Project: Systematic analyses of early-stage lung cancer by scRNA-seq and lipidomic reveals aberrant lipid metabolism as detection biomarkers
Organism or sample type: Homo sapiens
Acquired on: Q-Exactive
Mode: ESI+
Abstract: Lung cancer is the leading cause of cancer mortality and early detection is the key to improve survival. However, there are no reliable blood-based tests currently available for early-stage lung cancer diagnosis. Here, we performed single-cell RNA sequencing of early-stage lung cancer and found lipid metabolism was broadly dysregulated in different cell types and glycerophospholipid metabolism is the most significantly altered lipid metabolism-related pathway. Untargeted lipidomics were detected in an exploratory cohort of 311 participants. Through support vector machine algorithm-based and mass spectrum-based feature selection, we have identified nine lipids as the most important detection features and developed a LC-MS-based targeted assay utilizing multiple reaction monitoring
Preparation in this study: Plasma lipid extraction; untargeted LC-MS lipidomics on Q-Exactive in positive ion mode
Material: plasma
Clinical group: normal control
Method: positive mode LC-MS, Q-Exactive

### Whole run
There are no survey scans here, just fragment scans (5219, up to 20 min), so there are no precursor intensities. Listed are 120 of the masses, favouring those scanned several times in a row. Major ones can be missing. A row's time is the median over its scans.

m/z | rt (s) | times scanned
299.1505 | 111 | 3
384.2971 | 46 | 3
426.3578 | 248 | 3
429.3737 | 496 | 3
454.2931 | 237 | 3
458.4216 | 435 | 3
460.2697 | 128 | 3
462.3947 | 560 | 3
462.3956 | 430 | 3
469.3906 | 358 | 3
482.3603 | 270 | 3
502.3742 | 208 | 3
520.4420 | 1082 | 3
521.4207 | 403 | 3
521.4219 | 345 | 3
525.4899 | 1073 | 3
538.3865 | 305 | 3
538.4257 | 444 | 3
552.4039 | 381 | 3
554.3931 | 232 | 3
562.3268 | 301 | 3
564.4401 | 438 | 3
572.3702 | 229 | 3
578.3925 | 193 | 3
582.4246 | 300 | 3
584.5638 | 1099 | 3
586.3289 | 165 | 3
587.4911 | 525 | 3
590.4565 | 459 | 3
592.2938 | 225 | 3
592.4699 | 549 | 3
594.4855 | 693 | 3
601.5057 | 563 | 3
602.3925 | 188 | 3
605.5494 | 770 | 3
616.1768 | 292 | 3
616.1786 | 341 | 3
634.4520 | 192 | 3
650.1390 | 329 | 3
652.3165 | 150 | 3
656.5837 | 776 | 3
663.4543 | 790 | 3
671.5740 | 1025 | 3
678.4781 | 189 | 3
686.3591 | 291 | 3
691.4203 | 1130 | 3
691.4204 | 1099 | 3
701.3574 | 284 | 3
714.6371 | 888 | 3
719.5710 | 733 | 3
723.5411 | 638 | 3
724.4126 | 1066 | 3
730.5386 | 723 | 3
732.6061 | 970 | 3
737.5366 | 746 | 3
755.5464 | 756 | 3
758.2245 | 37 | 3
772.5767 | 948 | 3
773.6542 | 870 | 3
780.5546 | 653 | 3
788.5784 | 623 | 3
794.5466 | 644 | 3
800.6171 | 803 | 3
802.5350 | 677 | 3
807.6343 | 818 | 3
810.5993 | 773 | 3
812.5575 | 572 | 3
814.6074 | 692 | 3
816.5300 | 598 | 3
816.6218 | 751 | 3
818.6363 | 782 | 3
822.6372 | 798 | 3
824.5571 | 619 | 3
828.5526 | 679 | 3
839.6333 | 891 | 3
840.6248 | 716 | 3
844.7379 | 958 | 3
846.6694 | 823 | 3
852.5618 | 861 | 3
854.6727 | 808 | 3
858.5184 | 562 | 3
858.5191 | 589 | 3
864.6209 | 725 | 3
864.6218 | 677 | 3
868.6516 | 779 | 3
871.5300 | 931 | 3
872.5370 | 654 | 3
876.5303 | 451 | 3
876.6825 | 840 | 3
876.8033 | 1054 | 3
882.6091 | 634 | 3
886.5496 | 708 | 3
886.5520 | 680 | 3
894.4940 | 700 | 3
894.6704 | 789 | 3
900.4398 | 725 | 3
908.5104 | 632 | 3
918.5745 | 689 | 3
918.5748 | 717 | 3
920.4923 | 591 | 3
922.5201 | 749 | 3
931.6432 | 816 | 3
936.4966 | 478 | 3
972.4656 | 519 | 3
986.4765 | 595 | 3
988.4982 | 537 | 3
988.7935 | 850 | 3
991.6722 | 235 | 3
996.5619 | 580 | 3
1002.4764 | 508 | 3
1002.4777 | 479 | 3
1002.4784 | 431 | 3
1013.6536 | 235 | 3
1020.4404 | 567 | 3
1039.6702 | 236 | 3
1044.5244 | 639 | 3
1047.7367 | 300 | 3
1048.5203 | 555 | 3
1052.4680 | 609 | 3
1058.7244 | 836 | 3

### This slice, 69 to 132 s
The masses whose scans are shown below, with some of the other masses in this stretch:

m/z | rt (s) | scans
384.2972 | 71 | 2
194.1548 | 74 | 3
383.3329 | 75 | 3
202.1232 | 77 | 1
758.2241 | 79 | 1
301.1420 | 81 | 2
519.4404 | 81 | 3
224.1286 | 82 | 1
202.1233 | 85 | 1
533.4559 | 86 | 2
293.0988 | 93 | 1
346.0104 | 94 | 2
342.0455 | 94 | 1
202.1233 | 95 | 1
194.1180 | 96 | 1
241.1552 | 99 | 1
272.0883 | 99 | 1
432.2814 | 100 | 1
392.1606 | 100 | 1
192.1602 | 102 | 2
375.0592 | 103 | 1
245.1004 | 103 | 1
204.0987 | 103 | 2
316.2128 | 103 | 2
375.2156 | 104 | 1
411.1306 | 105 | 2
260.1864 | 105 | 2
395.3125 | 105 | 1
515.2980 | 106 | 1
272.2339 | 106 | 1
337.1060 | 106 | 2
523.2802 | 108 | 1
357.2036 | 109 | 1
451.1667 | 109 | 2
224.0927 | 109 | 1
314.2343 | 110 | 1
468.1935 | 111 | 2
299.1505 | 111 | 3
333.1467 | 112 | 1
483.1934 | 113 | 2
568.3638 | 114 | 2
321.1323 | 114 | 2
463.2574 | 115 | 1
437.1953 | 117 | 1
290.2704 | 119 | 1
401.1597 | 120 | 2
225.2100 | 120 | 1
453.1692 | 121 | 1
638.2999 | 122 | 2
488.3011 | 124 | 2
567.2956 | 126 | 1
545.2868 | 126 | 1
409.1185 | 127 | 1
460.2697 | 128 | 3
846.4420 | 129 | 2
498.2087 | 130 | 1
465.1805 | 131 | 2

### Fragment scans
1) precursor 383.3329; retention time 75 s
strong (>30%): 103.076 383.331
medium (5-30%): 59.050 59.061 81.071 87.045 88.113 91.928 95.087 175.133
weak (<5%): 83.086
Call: Tentative composition C27H43O+. This scan alone may not settle the call.

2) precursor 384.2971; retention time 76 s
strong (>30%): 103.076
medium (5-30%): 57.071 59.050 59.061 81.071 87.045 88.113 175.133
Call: Low-mass fragments fit 88.113 C5H14N+, 87.045 C4H7O2+, 81.071 C6H9+, 59.061 C2H7N2+, 59.050 C3H7O+, 57.071 C4H9+. Tentative formulas, best first: C19H38N5O3+ 0.36.

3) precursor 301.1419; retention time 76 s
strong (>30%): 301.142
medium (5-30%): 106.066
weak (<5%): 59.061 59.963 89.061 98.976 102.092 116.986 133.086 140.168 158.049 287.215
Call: Low-mass fragments fit 106.066 C7H8N+, 89.061 C4H9O2+, 59.061 C2H7N2+.

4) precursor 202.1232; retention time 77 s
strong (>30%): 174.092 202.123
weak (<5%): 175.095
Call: [M+H]+ of C13H15NO; best candidate, uncertain: 6-ethoxy-2,4-dimethylquinoline, CCOc1ccc2nc(C)cc(C)c2c1.
Fragment ions: 202.123 precursor; 174.092 C11H12NO+ (C2H4 lost)
Possible structures for C13H15NO [M+H]+ (probability): 6-ethoxy-2,4-dimethylquinoline, CCOc1ccc2nc(C)cc(C)c2c1 0.66; none of these 0.34

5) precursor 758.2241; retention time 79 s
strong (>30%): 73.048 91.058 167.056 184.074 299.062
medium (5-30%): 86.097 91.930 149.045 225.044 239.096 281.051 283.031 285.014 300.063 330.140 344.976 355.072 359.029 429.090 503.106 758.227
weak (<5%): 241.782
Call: Likely siloxane background ion.

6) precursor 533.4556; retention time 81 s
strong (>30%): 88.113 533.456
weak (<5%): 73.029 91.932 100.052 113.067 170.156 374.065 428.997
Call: Composition C32H62NaO4+; not identified further. This ion alone may not settle the call.

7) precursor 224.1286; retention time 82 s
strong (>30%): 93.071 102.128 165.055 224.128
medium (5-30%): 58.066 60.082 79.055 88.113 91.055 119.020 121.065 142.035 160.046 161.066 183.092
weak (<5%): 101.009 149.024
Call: Composition C12H18NO3+; not identified further.
Fragment ions: 224.128 precursor; 165.055 C9H9O3+ (C3H9N lost); 121.065 C8H9O+ (C4H9NO2 lost); 93.071 C7H9+ (C5H9NO3 lost); 91.055 C7H7+ (C5H11NO3 lost); 88.113 C5H14N+ (C7H4O3 lost); 79.055 C6H7+ (C6H11NO3 lost); 60.082 C3H10N+ (C9H8O3 lost); 58.066 C3H8N+ (C9H10O3 lost)

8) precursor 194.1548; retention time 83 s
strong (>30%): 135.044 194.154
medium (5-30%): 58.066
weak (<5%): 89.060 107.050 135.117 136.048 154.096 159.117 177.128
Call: Ion C12H20NO+, likely [M+H]+ of C12H19NO; structure open.

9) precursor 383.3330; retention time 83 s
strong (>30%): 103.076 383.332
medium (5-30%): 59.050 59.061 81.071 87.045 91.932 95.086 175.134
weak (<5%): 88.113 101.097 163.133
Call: Composition C27H43O+; not identified further. This scan alone may not settle the call. Some main peaks are unassigned, so the spectrum may be mixed.

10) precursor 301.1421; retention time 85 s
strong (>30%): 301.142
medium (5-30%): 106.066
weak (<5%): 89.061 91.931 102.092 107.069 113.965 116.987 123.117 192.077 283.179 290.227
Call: Low-mass fragments fit 106.066 C7H8N+, 89.061 C4H9O2+.

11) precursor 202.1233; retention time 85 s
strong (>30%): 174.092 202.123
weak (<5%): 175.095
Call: [M+H]+ of C13H15NO; best candidate, uncertain: 6-ethoxy-2,4-dimethylquinoline, CCOc1ccc2nc(C)cc(C)c2c1.
Fragment ions: 202.123 precursor; 174.092 C11H12NO+ (C2H4 lost)
Possible structures for C13H15NO [M+H]+ (probability): 6-ethoxy-2,4-dimethylquinoline, CCOc1ccc2nc(C)cc(C)c2c1 0.66; none of these 0.34

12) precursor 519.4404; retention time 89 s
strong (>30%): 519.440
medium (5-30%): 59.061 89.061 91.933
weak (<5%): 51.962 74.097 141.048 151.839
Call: Tentative composition C31H60NaO4+. This ion alone may not settle the call.

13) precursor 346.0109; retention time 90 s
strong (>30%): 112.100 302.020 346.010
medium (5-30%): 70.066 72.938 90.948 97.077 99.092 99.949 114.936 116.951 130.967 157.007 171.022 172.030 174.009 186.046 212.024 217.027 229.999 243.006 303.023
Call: Low-mass fragments fit 99.092 C5H11N2+, 97.077 C5H9N2+, 70.066 C4H8N+.

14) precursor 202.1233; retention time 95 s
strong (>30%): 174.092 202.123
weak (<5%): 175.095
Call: [M+H]+ of C13H15NO; best candidate, uncertain: 6-ethoxy-2,4-dimethylquinoline, CCOc1ccc2nc(C)cc(C)c2c1.
Fragment ions: 202.123 precursor; 174.092 C11H12NO+ (C2H4 lost)
Possible structures for C13H15NO [M+H]+ (probability): 6-ethoxy-2,4-dimethylquinoline, CCOc1ccc2nc(C)cc(C)c2c1 0.65; none of these 0.35

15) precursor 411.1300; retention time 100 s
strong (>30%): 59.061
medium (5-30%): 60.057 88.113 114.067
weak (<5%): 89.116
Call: Low-mass fragments fit 88.113 C5H14N+, 59.061 C2H7N2+. Tentative formulas, best first: C20H19N4O6+ 0.20.

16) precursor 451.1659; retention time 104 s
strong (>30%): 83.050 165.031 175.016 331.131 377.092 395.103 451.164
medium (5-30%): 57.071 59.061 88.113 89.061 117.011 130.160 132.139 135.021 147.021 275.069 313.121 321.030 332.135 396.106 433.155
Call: Tentative composition C19H33O8P2+.
Fragment ions: 451.164 precursor; 433.155 C19H31O7P2+ (H2O lost); 395.103 C15H25O8P2+ (C4H8 lost); 377.092 C15H23O7P2+ (C4H10O lost); 321.030 C11H15O7P2+ (C8H18O lost); 313.121 C15H22O5P+ (C4H11O3P lost); 175.016 C6H8O4P+; 165.031 C5H10O4P+; 147.021 C5H8O3P+; 135.021 C4H8O3P+; 89.061 C4H9O2+; 83.050 C5H7O+; 57.071 C4H9+

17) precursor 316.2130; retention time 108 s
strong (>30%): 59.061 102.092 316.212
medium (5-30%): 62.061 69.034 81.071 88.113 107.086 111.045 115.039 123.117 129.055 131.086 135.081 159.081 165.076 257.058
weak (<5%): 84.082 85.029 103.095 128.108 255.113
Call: Tentative composition C16H30NO5+. This scan alone may not settle the call.
Fragment ions: 316.212 precursor; 165.076 C6H13O5+ (C10H17N lost); 159.081 C11H11O+; 135.081 C9H11O+; 131.086 C10H11+; 129.055 C6H9O3+ (C10H21NO2 lost); 128.108 C7H14NO+ (C9H16O4 lost); 123.117 C9H15+ (C7H15NO5 lost); 115.039 C5H7O3+; 111.045 C6H7O2+; 107.086 C8H11+; 102.092 C5H12NO+; 88.113 C5H14N+; 85.029 C4H5O2+; 84.082 C5H10N+; 81.071 C6H9+; 69.034 C4H5O+; 62.061 C2H8NO+

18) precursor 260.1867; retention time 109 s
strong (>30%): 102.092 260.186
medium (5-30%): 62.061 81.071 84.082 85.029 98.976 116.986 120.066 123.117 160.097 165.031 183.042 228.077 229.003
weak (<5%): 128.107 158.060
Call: Tentative composition C13H26NO4+.
Fragment ions: 260.186 precursor; 160.097 C7H14NO3+ (C6H12O lost); 128.107 C7H14NO+ (C6H12O3 lost); 123.117 C9H15+ (C4H11NO4 lost); 120.066 C4H10NO3+ (C9H16O lost); 102.092 C5H12NO+ (C8H14O3 lost); 85.029 C4H5O2+ (C9H21NO2 lost); 84.082 C5H10N+ (C8H16O4 lost); 81.071 C6H9+ (C7H17NO4 lost); 62.061 C2H8NO+ (C11H18O3 lost)

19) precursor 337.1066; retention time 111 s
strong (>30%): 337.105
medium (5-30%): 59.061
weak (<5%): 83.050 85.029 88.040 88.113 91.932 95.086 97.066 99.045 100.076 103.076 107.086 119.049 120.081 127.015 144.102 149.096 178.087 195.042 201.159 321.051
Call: Tentative composition C18H18NaO5+. This spectrum alone may not be enough to confirm it.

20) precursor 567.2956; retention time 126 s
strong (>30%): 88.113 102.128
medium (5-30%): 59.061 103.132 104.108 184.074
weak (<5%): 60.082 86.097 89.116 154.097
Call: Low-mass fragments fit 104.108 C5H14NO+, 102.128 C6H16N+, 88.113 C5H14N+, 59.061 C2H7N2+.

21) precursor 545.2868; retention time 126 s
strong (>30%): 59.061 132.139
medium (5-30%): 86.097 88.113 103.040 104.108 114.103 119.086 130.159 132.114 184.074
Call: Low-mass fragments fit 132.139 C7H18NO+, 132.114 C5H14N3O+, 130.159 C8H20N+, 119.086 C9H11+, 104.108 C5H14NO+, 103.040 C4H7O3+, 88.113 C5H14N+, 86.097 C5H12N+, 59.061 C2H7N2+.

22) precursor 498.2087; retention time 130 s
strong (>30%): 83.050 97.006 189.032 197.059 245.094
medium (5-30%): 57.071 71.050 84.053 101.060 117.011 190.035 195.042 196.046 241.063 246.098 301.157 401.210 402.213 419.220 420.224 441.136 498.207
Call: Tentative formulas, best first: C20H37NO11P+ 0.59. If C20H37NO11P+: fragments: 402.213 C19H32NO8+, 301.157 C15H26O4P+, 245.094 C11H18O4P+, 241.063 C11H14O4P+, 196.046 C5H10NO7+, 195.042 C6H12O5P+, 189.032 C7H10O4P+, 101.060 C5H9O2+, 97.006 CH6O3P+, 83.050 C5H7O+, 71.050 C4H7O+, 57.071 C4H9+.

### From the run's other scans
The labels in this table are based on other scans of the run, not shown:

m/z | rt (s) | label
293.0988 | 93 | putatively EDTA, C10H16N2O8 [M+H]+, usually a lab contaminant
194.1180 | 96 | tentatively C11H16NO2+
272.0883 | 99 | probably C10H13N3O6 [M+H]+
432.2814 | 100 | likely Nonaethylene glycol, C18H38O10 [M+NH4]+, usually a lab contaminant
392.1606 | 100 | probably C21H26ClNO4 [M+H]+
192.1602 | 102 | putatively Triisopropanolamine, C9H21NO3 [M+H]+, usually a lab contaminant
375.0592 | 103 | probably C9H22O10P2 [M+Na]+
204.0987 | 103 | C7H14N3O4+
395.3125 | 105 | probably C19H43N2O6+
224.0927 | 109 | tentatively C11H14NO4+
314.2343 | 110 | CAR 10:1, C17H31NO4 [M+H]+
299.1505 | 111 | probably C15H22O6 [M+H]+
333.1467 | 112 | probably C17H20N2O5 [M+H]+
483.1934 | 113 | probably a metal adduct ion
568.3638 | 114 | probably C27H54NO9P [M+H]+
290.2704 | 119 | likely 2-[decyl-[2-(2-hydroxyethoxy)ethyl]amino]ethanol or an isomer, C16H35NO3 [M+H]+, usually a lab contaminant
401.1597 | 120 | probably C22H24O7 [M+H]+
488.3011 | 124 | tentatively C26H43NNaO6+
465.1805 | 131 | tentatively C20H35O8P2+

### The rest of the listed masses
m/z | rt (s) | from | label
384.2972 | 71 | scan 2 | unlabelled
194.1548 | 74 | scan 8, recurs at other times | probably C12H19NO [M+H]+ (perhaps background, or a peak's tail)
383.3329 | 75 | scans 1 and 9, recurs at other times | tentatively C27H43O+ (perhaps background, or a peak's tail)
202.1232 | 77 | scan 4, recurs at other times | tentatively 6-ethoxy-2,4-dimethylquinoline, C13H15NO [M+H]+ (perhaps background, or a peak's tail)
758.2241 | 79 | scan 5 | probably a siloxane background ion
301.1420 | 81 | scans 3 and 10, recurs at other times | unlabelled (perhaps background, or a peak's tail)
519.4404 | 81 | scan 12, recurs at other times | tentatively C31H60NaO4+ (perhaps background, or a peak's tail)
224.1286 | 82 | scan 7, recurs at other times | C12H18NO3+ (perhaps background, or a peak's tail)
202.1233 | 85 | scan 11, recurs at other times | tentatively 6-ethoxy-2,4-dimethylquinoline, C13H15NO [M+H]+ (perhaps background, or a peak's tail)
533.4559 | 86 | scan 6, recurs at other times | probably C32H62NaO4+ (perhaps background, or a peak's tail)
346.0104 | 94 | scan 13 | unlabelled
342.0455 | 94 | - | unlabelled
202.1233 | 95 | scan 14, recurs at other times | tentatively 6-ethoxy-2,4-dimethylquinoline, C13H15NO [M+H]+ (perhaps background, or a peak's tail)
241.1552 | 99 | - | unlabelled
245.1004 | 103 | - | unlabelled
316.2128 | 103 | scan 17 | tentatively C16H30NO5+
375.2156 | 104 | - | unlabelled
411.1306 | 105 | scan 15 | unlabelled
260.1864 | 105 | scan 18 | tentatively C13H26NO4+
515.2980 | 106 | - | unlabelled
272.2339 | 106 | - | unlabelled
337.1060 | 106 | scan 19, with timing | tentatively C18H18NaO5+, though it may just be [M+K]+ of the molecule that gives 299.1505 (C15H22O6)
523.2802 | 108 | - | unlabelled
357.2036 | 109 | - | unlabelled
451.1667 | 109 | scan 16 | tentatively C19H33O8P2+
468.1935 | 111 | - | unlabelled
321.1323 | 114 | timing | probably [M+Na]+ of the molecule that gives 299.1505 (C15H22O6)
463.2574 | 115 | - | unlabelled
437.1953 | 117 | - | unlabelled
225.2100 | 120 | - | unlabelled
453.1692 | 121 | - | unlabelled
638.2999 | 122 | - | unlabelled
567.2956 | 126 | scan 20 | unlabelled
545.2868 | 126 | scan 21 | unlabelled
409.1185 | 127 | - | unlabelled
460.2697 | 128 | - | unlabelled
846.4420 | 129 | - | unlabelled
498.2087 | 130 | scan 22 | unlabelled

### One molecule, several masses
- At 111 s, 2 masses probably come from one molecule, C15H22O6: 299.1505 [M+H]+ and 321.1323 [M+Na]+.